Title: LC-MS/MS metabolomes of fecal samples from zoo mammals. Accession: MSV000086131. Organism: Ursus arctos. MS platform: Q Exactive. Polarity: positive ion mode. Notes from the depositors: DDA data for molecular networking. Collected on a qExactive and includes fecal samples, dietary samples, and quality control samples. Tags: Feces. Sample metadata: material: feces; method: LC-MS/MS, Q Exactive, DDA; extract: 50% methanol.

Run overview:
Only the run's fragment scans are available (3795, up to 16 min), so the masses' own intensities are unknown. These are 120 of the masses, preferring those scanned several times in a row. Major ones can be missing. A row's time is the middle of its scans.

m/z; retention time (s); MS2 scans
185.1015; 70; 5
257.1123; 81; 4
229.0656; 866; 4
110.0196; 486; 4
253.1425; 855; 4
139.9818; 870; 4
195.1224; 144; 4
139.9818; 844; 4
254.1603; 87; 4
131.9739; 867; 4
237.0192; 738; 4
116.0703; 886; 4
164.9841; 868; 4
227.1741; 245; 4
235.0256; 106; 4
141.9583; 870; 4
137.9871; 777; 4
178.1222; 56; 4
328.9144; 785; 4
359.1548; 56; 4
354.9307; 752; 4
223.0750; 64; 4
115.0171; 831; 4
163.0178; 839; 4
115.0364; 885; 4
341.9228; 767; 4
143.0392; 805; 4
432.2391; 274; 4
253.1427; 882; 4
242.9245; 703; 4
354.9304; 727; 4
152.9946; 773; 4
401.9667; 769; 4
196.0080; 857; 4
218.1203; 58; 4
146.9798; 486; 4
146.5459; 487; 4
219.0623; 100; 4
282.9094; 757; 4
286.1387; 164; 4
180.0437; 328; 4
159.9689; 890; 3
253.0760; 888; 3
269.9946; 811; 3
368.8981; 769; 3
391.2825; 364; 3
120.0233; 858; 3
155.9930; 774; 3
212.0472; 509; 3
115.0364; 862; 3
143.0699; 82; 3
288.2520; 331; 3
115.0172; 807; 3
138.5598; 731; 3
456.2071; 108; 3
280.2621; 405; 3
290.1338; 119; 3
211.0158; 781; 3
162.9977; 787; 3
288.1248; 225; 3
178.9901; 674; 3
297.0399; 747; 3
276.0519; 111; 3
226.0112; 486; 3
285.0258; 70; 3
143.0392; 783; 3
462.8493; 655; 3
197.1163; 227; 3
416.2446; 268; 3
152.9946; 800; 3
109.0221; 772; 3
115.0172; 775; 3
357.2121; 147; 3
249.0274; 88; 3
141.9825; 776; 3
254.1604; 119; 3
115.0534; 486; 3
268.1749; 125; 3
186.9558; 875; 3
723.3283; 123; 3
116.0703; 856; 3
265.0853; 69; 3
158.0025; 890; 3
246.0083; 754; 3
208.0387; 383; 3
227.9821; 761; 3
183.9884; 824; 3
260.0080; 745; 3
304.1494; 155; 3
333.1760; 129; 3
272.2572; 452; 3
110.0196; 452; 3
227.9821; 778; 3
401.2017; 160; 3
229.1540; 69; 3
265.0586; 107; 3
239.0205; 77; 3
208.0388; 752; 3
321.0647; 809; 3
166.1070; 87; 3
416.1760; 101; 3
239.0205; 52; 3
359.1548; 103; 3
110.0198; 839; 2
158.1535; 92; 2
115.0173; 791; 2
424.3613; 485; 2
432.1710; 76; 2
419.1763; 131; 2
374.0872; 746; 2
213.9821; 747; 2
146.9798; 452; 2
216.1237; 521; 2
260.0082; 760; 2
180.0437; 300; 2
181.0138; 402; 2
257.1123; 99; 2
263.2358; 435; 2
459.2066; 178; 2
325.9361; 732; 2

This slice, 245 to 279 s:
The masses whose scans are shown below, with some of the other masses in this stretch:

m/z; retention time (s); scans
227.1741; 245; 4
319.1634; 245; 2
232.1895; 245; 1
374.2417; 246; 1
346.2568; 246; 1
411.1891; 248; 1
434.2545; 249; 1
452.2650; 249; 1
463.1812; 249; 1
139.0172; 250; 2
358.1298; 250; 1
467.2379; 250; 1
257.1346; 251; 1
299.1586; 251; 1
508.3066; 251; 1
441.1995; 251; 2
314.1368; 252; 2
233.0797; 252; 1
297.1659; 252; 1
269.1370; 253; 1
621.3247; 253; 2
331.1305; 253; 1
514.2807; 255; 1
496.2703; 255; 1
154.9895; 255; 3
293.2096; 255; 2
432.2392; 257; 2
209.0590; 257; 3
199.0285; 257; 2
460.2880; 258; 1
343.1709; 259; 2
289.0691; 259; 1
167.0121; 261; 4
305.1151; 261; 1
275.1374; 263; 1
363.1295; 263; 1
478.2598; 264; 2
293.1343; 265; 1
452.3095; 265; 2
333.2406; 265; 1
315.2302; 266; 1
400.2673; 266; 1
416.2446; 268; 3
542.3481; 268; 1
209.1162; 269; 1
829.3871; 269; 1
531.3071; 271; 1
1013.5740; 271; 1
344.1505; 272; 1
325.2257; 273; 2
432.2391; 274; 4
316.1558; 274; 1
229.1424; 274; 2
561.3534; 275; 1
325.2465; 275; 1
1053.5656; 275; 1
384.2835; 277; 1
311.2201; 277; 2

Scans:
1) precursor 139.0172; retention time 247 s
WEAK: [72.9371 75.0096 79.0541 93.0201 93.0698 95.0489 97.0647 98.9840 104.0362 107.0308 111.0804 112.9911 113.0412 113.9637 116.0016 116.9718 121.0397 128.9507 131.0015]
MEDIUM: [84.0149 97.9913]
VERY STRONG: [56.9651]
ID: Reads as calcium adduct ion (CaC4H7N2O+). Confidence 0.92.

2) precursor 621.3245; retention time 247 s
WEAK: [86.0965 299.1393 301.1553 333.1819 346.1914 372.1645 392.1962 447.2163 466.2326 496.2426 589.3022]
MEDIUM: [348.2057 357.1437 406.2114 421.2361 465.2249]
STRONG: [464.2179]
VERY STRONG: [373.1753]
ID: Tentative composition C34H45N4O7+. Confidence 0.74.
Peaks:
  348.2057 C22H26N3O+
  357.1437 C19H21N2O5+
  373.1753 C20H25N2O5+
  392.1962 C23H26N3O3+
  406.2114 C24H28N3O3+
  421.2361 C27H33O4+
  464.2179 C26H30N3O5+
  466.2326 C26H32N3O5+
  496.2426 C27H34N3O6+

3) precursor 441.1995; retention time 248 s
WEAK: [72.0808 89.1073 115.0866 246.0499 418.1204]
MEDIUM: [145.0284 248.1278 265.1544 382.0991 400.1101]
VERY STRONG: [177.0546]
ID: Best structure, with high confidence: Diferuloyl putrescine, COc1cc(C=CC(=O)NCCCCNC(=O)C=Cc2ccc(O)c(OC)c2)ccc1O (C24H28N2O6, [M+H]+). Confidence 0.93. Likely class: Cinnamic acids and derivatives.
Peaks:
  145.0284 C9H5O2+
  177.0546 C10H9O3+ feruloyl acylium
  248.1278 C14H18NO3+ (*CCCCNC(=O)C=Cc1ccc(O)c(OC)c1)
  265.1544 C14H21N2O3+ (*NCCCCNC(=O)C=Cc1ccc(O)c(OC)c1)
Candidates for C24H28N2O6 [M+H]+, with the chance of each:
  Diferuloyl putrescine, COc1cc(C=CC(=O)NCCCCNC(=O)C=Cc2ccc(O)c(OC)c2)ccc1O: 0.93
  not listed: 0.07

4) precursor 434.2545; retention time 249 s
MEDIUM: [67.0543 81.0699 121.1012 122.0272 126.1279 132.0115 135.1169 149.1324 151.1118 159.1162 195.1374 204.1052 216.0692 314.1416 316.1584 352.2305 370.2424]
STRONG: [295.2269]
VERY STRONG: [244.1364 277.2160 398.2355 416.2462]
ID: Ion C21H40NO6S+, likely [M+H]+ of C21H39NO6S; structure open. Confidence 0.87.
Peaks:
  67.0543 C5H7+
  81.0699 C6H9+
  121.1012 C9H13+
  122.0272 C3H8NO2S+
  126.1279 C8H16N+
  132.0115 C4H6NO2S+
  135.1169 C10H15+
  149.1324 C11H17+
  151.1118 C10H15O+
  159.1162 C12H15+
  195.1374 C12H19O2+
  204.1052 C9H18NO2S+
  216.0692 C9H14NO3S+
  244.1364 C12H22NO2S+
  277.2160 C18H29O2+
  295.2269 C18H31O3+
  316.1584 C15H26NO4S+
  352.2305 C20H34NO2S+
  370.2424 C20H36NO3S+ (CH2O2 + H2O lost)
  398.2355 C21H36NO4S+ (2 H2O lost)
  416.2462 C21H38NO5S+ (H2O lost)

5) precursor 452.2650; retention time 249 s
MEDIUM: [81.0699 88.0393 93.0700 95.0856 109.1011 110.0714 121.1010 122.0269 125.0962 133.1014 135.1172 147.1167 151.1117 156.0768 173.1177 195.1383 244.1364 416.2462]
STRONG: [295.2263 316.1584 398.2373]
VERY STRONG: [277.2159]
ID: Ion C21H42NO7S+, likely [M+H]+ of C21H41NO7S; structure open. Confidence 0.76.
Peaks:
  81.0699 C6H9+
  88.0393 C3H6NO2+
  93.0700 C7H9+
  95.0856 C7H11+
  109.1011 C8H13+
  121.1010 C9H13+
  122.0269 C3H8NO2S+
  125.0962 C8H13O+
  133.1014 C10H13+
  135.1172 C10H15+
  147.1167 C11H15+
  151.1117 C10H15O+
  173.1177 C9H17O3+
  195.1383 C12H19O2+
  244.1364 C12H22NO2S+
  277.2159 C18H29O2+
  295.2263 C18H31O3+
  398.2373 C21H36NO4S+ (3 H2O lost)
  416.2462 C21H38NO5S+ (2 H2O lost)

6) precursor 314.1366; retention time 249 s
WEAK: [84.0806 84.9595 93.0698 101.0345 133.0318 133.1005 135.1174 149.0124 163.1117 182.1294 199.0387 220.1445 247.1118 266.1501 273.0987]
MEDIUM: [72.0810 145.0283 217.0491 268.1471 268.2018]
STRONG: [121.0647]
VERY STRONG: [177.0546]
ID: [M+H]+ of C18H19NO4; best candidate, uncertain: feruloyltyramine, COc1cc(C=CC(=O)NCCc2ccc(O)cc2)ccc1O. Confidence 0.53.
Peaks:
  72.0810 C4H10N+
  121.0647 C8H9O+
  145.0283 C9H5O2+
  177.0546 C10H9O3+
  217.0491 C12H9O4+ (C6H11N lost)
Candidates for C18H19NO4 [M+H]+, with the chance of each:
  feruloyltyramine, COc1cc(C=CC(=O)NCCc2ccc(O)cc2)ccc1O: 0.53
  COc1cc(C=CC(=O)Oc2ccc(CCN)cc2)ccc1O: 0.04
  not listed: 0.43

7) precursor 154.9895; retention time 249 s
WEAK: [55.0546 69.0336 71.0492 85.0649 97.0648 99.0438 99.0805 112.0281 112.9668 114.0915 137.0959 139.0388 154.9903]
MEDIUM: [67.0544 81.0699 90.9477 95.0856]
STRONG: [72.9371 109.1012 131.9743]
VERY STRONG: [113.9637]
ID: Likely inorganic or metal-containing ion. Confidence 0.80.

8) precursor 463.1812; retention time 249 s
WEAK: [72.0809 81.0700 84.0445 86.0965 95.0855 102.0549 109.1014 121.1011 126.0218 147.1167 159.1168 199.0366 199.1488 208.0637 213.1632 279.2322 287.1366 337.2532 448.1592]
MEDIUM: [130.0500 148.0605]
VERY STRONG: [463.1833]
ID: Appears at about the same time as scan 3, and the two masses fit one molecule, C24H28N2O6, as [M+H]+ there and [M+Na]+ here. [M+Na]+ of C24H28N2O6, probably Diferuloyl putrescine, COc1cc(C=CC(=O)NCCCCNC(=O)C=Cc2ccc(O)c(OC)c2)ccc1O. Confidence 0.88. Likely class: Cinnamic acids and derivatives. This ion alone may not settle the call.
Peaks:
  72.0809 C4H10N+
  81.0700 C6H9+
  84.0445 C4H6NO+
  86.0965 C5H12N+
  95.0855 C7H11+
  102.0549 C4H8NO2+
  109.1014 C8H13+
  121.1011 C9H13+
  130.0500 C5H8NO3+
  147.1167 C11H15+
  148.0605 C5H10NO4+
  159.1168 C12H15+
  199.0366 C10H8NaO3+
  199.1488 C15H19+
  213.1632 C16H21+
  287.1366 C14H20N2NaO3+
  448.1592 C23H25N2NaO6+•
  463.1833 precursor

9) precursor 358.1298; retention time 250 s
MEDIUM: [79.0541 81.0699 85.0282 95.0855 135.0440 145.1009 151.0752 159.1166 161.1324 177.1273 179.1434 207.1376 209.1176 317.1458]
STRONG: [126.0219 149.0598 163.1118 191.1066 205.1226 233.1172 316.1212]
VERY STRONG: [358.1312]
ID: Tentative composition C16H24NO6S+. Confidence 0.88.
Peaks:
  79.0541 C6H7+
  81.0699 C6H9+
  85.0282 C4H5O2+
  95.0855 C7H11+
  126.0219 C2H8NO3S+
  135.0440 C8H7O2+
  145.1009 C11H13+
  149.0598 C9H9O2+
  151.0752 C9H11O2+
  159.1166 C12H15+
  161.1324 C12H17+
  163.1118 C11H15O+
  177.1273 C12H17O+
  179.1434 C12H19O+
  191.1066 C12H15O2+
  205.1226 C13H17O2+
  207.1376 C13H19O2+
  209.1176 C12H17O3+
  233.1172 C14H17O3+
  316.1212 C14H22NO5S+ (C2H2O lost)
  358.1312 precursor

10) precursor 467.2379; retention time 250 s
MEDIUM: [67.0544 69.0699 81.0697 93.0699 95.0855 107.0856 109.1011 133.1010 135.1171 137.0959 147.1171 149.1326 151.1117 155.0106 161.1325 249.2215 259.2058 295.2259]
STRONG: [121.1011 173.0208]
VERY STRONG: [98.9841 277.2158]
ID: A weak lead: LPA 18:2;O2, C21H39O9P, [M+H]+. Confidence 0.61.
Peaks:
  67.0544 C5H7+
  69.0699 C5H9+
  81.0697 C6H9+
  93.0699 C7H9+
  95.0855 C7H11+
  98.9841 H4O4P+
  107.0856 C8H11+
  109.1011 C8H13+
  121.1011 C9H13+
  133.1010 C10H13+
  135.1171 C10H15+
  137.0959 C9H13O+
  147.1171 C11H15+
  149.1326 C11H17+
  151.1117 C10H15O+
  155.0106 C3H8O5P+
  161.1325 C12H17+
  173.0208 C3H10O6P+
  249.2215 C17H29O+
  259.2058 C18H27O+
  277.2158 C18H29O2+
  295.2259 C18H31O3+

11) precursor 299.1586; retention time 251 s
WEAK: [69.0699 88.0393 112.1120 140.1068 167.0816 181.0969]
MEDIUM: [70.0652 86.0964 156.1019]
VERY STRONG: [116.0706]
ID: Tentatively CCC(C)C(NC(=O)C1CO1)C(=O)N1CCCC1C(=O)O or a related isomer (C14H22N2O5, [M+H]+). Confidence 0.52. Likely class: Carboxylic acids and derivatives.
Peaks:
  70.0652 C4H8N+
  86.0964 C5H12N+
  116.0706 C5H10NO2+
  156.1019 C8H14NO2+
Candidates for C14H22N2O5 [M+H]+, with the chance of each:
  CCC(C)C(NC(=O)C1CO1)C(=O)N1CCCC1C(=O)O: 0.17
  CCC(C)C(NC(=O)C(C)=O)C(=O)N1CCCC1C(=O)O (in silico): 0.03
  not listed: 0.80

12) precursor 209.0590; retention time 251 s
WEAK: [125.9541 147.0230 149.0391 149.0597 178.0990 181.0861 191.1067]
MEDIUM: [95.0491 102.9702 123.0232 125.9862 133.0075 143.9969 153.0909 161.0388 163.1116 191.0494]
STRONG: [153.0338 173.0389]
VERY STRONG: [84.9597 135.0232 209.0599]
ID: Neutral losses: H2O to 191.0494, 2 H2O to 173.0389. By mass alone: 95.0491 C6H7O+.

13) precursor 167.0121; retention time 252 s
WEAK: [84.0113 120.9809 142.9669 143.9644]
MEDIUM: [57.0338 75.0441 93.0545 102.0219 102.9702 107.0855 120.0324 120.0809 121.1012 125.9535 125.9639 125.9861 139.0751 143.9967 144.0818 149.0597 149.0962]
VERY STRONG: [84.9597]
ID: Likely inorganic or metal-containing ion. A better scan would help confirm this. Confidence 0.78.

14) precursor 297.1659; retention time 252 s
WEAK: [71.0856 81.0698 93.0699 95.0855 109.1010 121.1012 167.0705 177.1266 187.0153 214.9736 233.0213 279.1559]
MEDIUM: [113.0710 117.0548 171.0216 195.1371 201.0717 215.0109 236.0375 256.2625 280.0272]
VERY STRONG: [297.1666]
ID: Neutral losses: H2O to 279.1559. By mass alone: 121.1012 C9H13+, 117.0548 C5H9O3+, 109.1010 C8H13+, 95.0855 C7H11+, 93.0699 C7H9+, 81.0698 C6H9+, 71.0856 C5H11+.

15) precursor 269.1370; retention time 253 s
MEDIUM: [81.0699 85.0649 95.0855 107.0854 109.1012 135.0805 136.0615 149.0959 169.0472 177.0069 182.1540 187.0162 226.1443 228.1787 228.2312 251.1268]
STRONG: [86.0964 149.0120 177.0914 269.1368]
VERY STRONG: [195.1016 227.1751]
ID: Neutral losses: H2O to 251.1268, C6H10O5 to 107.0854. By mass alone: 149.0959 C10H13O+, 136.0615 C5H6N5+, 135.0805 C9H11O+, 109.1012 C8H13+, 107.0854 C8H11+, 95.0855 C7H11+, 86.0964 C5H12N+, 85.0649 C5H9O+, 81.0699 C6H9+. Possible markers: 136.0615 (protonated adenine), 86.0964 (leucine or isoleucine immonium).

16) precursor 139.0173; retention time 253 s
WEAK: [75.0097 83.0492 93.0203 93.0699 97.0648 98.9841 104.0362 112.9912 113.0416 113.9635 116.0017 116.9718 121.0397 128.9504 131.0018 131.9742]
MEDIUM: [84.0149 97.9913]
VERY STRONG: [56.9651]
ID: Reads as calcium adduct ion (CaC4H7N2O+). Confidence 0.92.

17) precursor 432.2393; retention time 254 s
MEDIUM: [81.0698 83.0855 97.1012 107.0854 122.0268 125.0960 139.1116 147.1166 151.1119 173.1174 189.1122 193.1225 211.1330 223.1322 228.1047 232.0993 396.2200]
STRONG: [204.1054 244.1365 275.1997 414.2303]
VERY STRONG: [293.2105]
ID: Tentative composition C21H38NO6S+. Confidence 0.69.
Peaks:
  81.0698 C6H9+
  83.0855 C6H11+
  97.1012 C7H13+
  107.0854 C8H11+
  122.0268 C3H8NO2S+
  125.0960 C8H13O+
  139.1116 C9H15O+
  147.1166 C11H15+
  151.1119 C10H15O+
  173.1174 C9H17O3+
  189.1122 C9H17O4+
  193.1225 C12H17O2+
  204.1054 C9H18NO2S+
  211.1330 C12H19O3+
  223.1322 C13H19O3+
  228.1047 C11H18NO2S+
  232.0993 C10H18NO3S+
  244.1365 C12H22NO2S+
  275.1997 C18H27O2+
  293.2105 C18H29O3+
  396.2200 C21H34NO4S+ (2 H2O lost)
  414.2303 C21H36NO5S+ (H2O lost)

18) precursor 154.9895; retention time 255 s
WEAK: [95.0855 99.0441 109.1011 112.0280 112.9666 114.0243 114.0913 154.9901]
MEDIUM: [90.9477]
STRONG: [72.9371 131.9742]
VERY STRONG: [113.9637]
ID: Likely inorganic or metal-containing ion. Confidence 0.80.

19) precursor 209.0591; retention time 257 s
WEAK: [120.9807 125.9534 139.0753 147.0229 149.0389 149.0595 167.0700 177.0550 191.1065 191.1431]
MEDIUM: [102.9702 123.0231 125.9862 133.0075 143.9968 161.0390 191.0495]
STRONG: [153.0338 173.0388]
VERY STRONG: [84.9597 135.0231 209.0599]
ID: Neutral losses: H2O to 191.0495, 2 H2O to 173.0388.

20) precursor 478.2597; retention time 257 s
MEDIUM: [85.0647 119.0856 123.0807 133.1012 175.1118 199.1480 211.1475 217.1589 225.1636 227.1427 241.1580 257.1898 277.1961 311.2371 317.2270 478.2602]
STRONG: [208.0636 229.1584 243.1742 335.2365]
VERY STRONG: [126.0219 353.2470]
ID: Ion C26H40NO5S+, likely [M+H-2H2O]+ of C26H43NO7S; structure open. Confidence 0.73. Likely class: Steroids and steroid derivatives.
Peaks:
  85.0647 C5H9O+
  119.0856 C9H11+
  123.0807 C8H11O+
  126.0219 C2H8NO3S+
  133.1012 C10H13+
  175.1118 C12H15O+
  199.1480 C15H19+
  208.0636 C7H14NO4S+
  211.1475 C16H19+
  217.1589 C15H21O+
  225.1636 C17H21+
  227.1427 C16H19O+
  229.1584 C16H21O+
  241.1580 C17H21O+
  243.1742 C17H23O+
  257.1898 C18H25O+
  277.1961 C21H25+
  311.2371 C22H31O+
  317.2270 C24H29+
  335.2365 C24H31O+
  353.2470 C24H33O2+
  478.2602 precursor
Candidates, with the chance of each:
  CC(CCC(=O)NCCS(=O)(=O)O)C1CCC2C3C=CC4CC(=O)CCC4(C)C3CC(O)C12C as [M+H-H2O]+ (in silico): 0.07
  CC(CCC(=O)NCCS(=O)(=O)O)C1CCC2=C3CCC4CC(=O)CCC4(C)C3C=CC21C as [M+H]+ (in silico): 0.04
  not listed: 0.89

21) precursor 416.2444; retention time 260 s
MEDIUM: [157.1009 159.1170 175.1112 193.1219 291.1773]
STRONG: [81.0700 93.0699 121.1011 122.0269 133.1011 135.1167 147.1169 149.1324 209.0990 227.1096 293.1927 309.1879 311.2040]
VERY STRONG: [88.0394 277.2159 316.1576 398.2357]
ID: Ion C21H38NO5S+, likely [M+H]+ of C21H37NO5S; structure open. Confidence 0.78.
Peaks:
  81.0700 C6H9+
  88.0394 C3H6NO2+
  93.0699 C7H9+
  121.1011 C9H13+
  122.0269 C3H8NO2S+
  133.1011 C10H13+
  135.1167 C10H15+
  147.1169 C11H15+
  149.1324 C11H17+
  157.1009 C12H13+
  159.1170 C12H15+
  175.1112 C12H15O+
  193.1219 C12H17O2+
  209.0990 C12H17OS+
  227.1096 C12H19O2S+
  277.2159 C18H29O2+
  291.1773 C18H27OS+
  293.1927 C18H29OS+
  309.1879 C18H29O2S+
  311.2040 C18H31O2S+
  316.1576 C15H26NO4S+
  398.2357 C21H36NO4S+ (H2O lost)
Candidates for C21H37NO5S [M+H]+, with the chance of each:
  CCCCCC(O)C(C=C=CCCCCCCCC(=O)O)SCC(N)C(=O)O (in silico): 0.10
  not listed: 0.90

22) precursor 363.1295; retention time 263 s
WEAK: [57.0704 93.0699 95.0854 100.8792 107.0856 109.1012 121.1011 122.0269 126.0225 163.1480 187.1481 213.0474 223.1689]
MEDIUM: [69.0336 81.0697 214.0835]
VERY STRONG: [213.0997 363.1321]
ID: Tentative composition C19H20N2NaO4+. Confidence 0.51.
Peaks:
  69.0336 C4H5O+
  81.0697 C6H9+
  109.1012 C8H13+
  121.1011 C9H13+
  213.0997 C11H14N2NaO+
  214.0835 C11H13NNaO2+
  363.1321 precursor

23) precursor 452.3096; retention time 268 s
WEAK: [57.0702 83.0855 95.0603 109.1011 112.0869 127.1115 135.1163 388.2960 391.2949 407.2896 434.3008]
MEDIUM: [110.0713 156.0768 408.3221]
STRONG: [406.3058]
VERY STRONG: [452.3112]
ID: Ion C24H42N3O5+, likely [M+H]+ of C24H41N3O5; structure open. Confidence 0.93. Likely class: Carboxylic acids and derivatives.
Peaks:
  57.0702 C4H9+
  95.0603 C5H7N2+
  110.0713 C5H8N3+
  112.0869 C5H10N3+
  127.1115 C8H15O+
  156.0768 C6H10N3O2+
  391.2949 C23H39N2O3+ (CH3NO2 lost)
  406.3058 C23H40N3O3+ (CH2O2 lost)
  408.3221 C23H42N3O3+ (CO2 lost)
  452.3112 precursor
Candidates for C24H41N3O5 [M+H]+, with the chance of each:
  O=C(O)CCCCCCCCCCCCCCCCC(=O)NC(Cc1cnc[nH]1)C(=O)O (in silico): 0.12
  O=C(CCCCCCCC1OC1CCCCCCCCO)NC(Cc1cnc[nH]1)C(=O)O (in silico): 0.04
  not listed: 0.84

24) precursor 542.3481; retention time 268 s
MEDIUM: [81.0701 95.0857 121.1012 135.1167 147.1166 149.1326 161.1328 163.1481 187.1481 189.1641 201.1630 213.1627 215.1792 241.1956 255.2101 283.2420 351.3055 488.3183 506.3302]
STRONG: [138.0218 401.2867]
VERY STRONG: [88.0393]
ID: Ion C29H52NO6S+, likely [M+H]+ of C29H51NO6S; structure open. Confidence 0.97. Likely class: Steroids and steroid derivatives.
Peaks:
  81.0701 C6H9+
  88.0393 C3H6NO2+
  95.0857 C7H11+
  121.1012 C9H13+
  135.1167 C10H15+
  138.0218 C3H8NO3S+
  147.1166 C11H15+
  149.1326 C11H17+
  161.1328 C12H17+
  163.1481 C12H19+
  187.1481 C14H19+
  189.1641 C14H21+
  201.1630 C15H21+
  213.1627 C16H21+
  215.1792 C16H23+
  241.1956 C18H25+
  255.2101 C19H27+
  283.2420 C21H31+
  351.3055 C26H39+
  401.2867 C26H41OS+
  488.3183 C29H46NO3S+ (3 H2O lost)
  506.3302 C29H48NO4S+ (2 H2O lost)

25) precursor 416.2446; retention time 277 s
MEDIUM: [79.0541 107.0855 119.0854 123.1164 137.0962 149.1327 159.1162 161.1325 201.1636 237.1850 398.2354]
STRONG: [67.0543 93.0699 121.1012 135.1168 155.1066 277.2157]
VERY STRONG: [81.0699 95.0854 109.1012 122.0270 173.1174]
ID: Ion C21H38NO5S+, likely [M+H]+ of C21H37NO5S; structure open. Confidence 0.80.
Peaks:
  67.0543 C5H7+
  79.0541 C6H7+
  81.0699 C6H9+
  93.0699 C7H9+
  95.0854 C7H11+
  107.0855 C8H11+
  109.1012 C8H13+
  119.0854 C9H11+
  121.1012 C9H13+
  122.0270 C3H8NO2S+
  123.1164 C9H15+
  135.1168 C10H15+
  137.0962 C9H13O+
  149.1327 C11H17+
  155.1066 C9H15O2+
  159.1162 C12H15+
  161.1325 C12H17+
  173.1174 C9H17O3+
  201.1636 C15H21+
  237.1850 C15H25O2+
  277.2157 C18H29O2+
  398.2354 C21H36NO4S+ (H2O lost)

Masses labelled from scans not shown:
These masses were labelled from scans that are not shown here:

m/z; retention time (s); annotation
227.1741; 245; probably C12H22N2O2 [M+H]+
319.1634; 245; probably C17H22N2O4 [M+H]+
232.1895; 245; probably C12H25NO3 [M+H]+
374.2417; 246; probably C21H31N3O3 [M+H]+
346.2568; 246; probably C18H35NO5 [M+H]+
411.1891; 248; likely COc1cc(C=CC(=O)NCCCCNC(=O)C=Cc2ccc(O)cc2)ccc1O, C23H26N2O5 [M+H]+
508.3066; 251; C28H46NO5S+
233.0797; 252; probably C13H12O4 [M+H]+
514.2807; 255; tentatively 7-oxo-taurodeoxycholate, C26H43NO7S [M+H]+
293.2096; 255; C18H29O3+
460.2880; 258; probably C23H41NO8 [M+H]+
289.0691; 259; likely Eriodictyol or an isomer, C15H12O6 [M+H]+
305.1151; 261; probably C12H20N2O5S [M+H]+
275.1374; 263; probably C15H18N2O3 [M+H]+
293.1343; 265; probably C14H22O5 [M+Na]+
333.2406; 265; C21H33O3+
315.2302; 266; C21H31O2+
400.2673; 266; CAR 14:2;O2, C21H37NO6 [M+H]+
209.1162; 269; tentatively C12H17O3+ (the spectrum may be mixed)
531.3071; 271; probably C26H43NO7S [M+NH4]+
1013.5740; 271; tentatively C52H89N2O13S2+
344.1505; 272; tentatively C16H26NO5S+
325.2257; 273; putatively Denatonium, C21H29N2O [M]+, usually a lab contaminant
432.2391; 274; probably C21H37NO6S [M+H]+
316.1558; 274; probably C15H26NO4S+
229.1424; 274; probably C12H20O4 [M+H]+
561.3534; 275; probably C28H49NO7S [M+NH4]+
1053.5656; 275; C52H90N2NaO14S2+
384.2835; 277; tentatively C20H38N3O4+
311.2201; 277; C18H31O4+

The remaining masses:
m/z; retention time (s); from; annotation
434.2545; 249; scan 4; probably C21H39NO6S [M+H]+
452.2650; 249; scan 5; probably C21H41NO7S [M+H]+
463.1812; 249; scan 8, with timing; probably [M+Na]+ of the molecule that gives 441.1995 (Diferuloyl putrescine)
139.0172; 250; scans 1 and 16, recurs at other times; probably a calcium adduct ion (perhaps background, or a peak's tail)
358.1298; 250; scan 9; tentatively C16H24NO6S+
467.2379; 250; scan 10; tentatively LPA 18:2;O2, C21H39O9P [M+H]+
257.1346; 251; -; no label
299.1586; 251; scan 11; tentatively CCC(C)C(NC(=O)C1CO1)C(=O)N1CCCC1C(=O)O or an isomer, C14H22N2O5 [M+H]+
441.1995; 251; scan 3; Diferuloyl putrescine, C24H28N2O6 [M+H]+
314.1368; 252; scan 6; tentatively feruloyltyramine, C18H19NO4 [M+H]+
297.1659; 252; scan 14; no label
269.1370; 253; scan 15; no label
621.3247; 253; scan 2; tentatively C34H45N4O7+
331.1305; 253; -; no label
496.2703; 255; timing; probably [M+H-H2O]+ of the molecule that gives 514.2807 (tentatively 7-oxo-taurodeoxycholate)
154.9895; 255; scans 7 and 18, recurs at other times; probably an inorganic or metal-containing ion (perhaps background, or a peak's tail)
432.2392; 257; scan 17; tentatively C21H38NO6S+
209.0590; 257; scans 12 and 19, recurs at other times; no label (perhaps background, or a peak's tail)
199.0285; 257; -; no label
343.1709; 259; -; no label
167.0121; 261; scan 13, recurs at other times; probably an inorganic or metal-containing ion (perhaps background, or a peak's tail)
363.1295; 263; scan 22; tentatively C19H20N2NaO4+
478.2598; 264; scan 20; probably C26H43NO7S [M+H-2H2O]+
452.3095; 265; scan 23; probably C24H41N3O5 [M+H]+
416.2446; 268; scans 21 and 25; probably C21H37NO5S [M+H]+
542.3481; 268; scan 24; probably C29H51NO6S [M+H]+
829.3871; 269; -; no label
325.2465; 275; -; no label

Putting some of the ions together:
- At 251 s, 2 masses probably come from one molecule, Diferuloyl putrescine (C24H28N2O6): 441.1995 [M+H]+ and 463.1812 [M+Na]+.
- At 255 s, 2 masses probably come from one molecule, tentatively 7-oxo-taurodeoxycholate (C26H43NO7S): 514.2807 [M+H]+ and 496.2703 [M+H-H2O]+.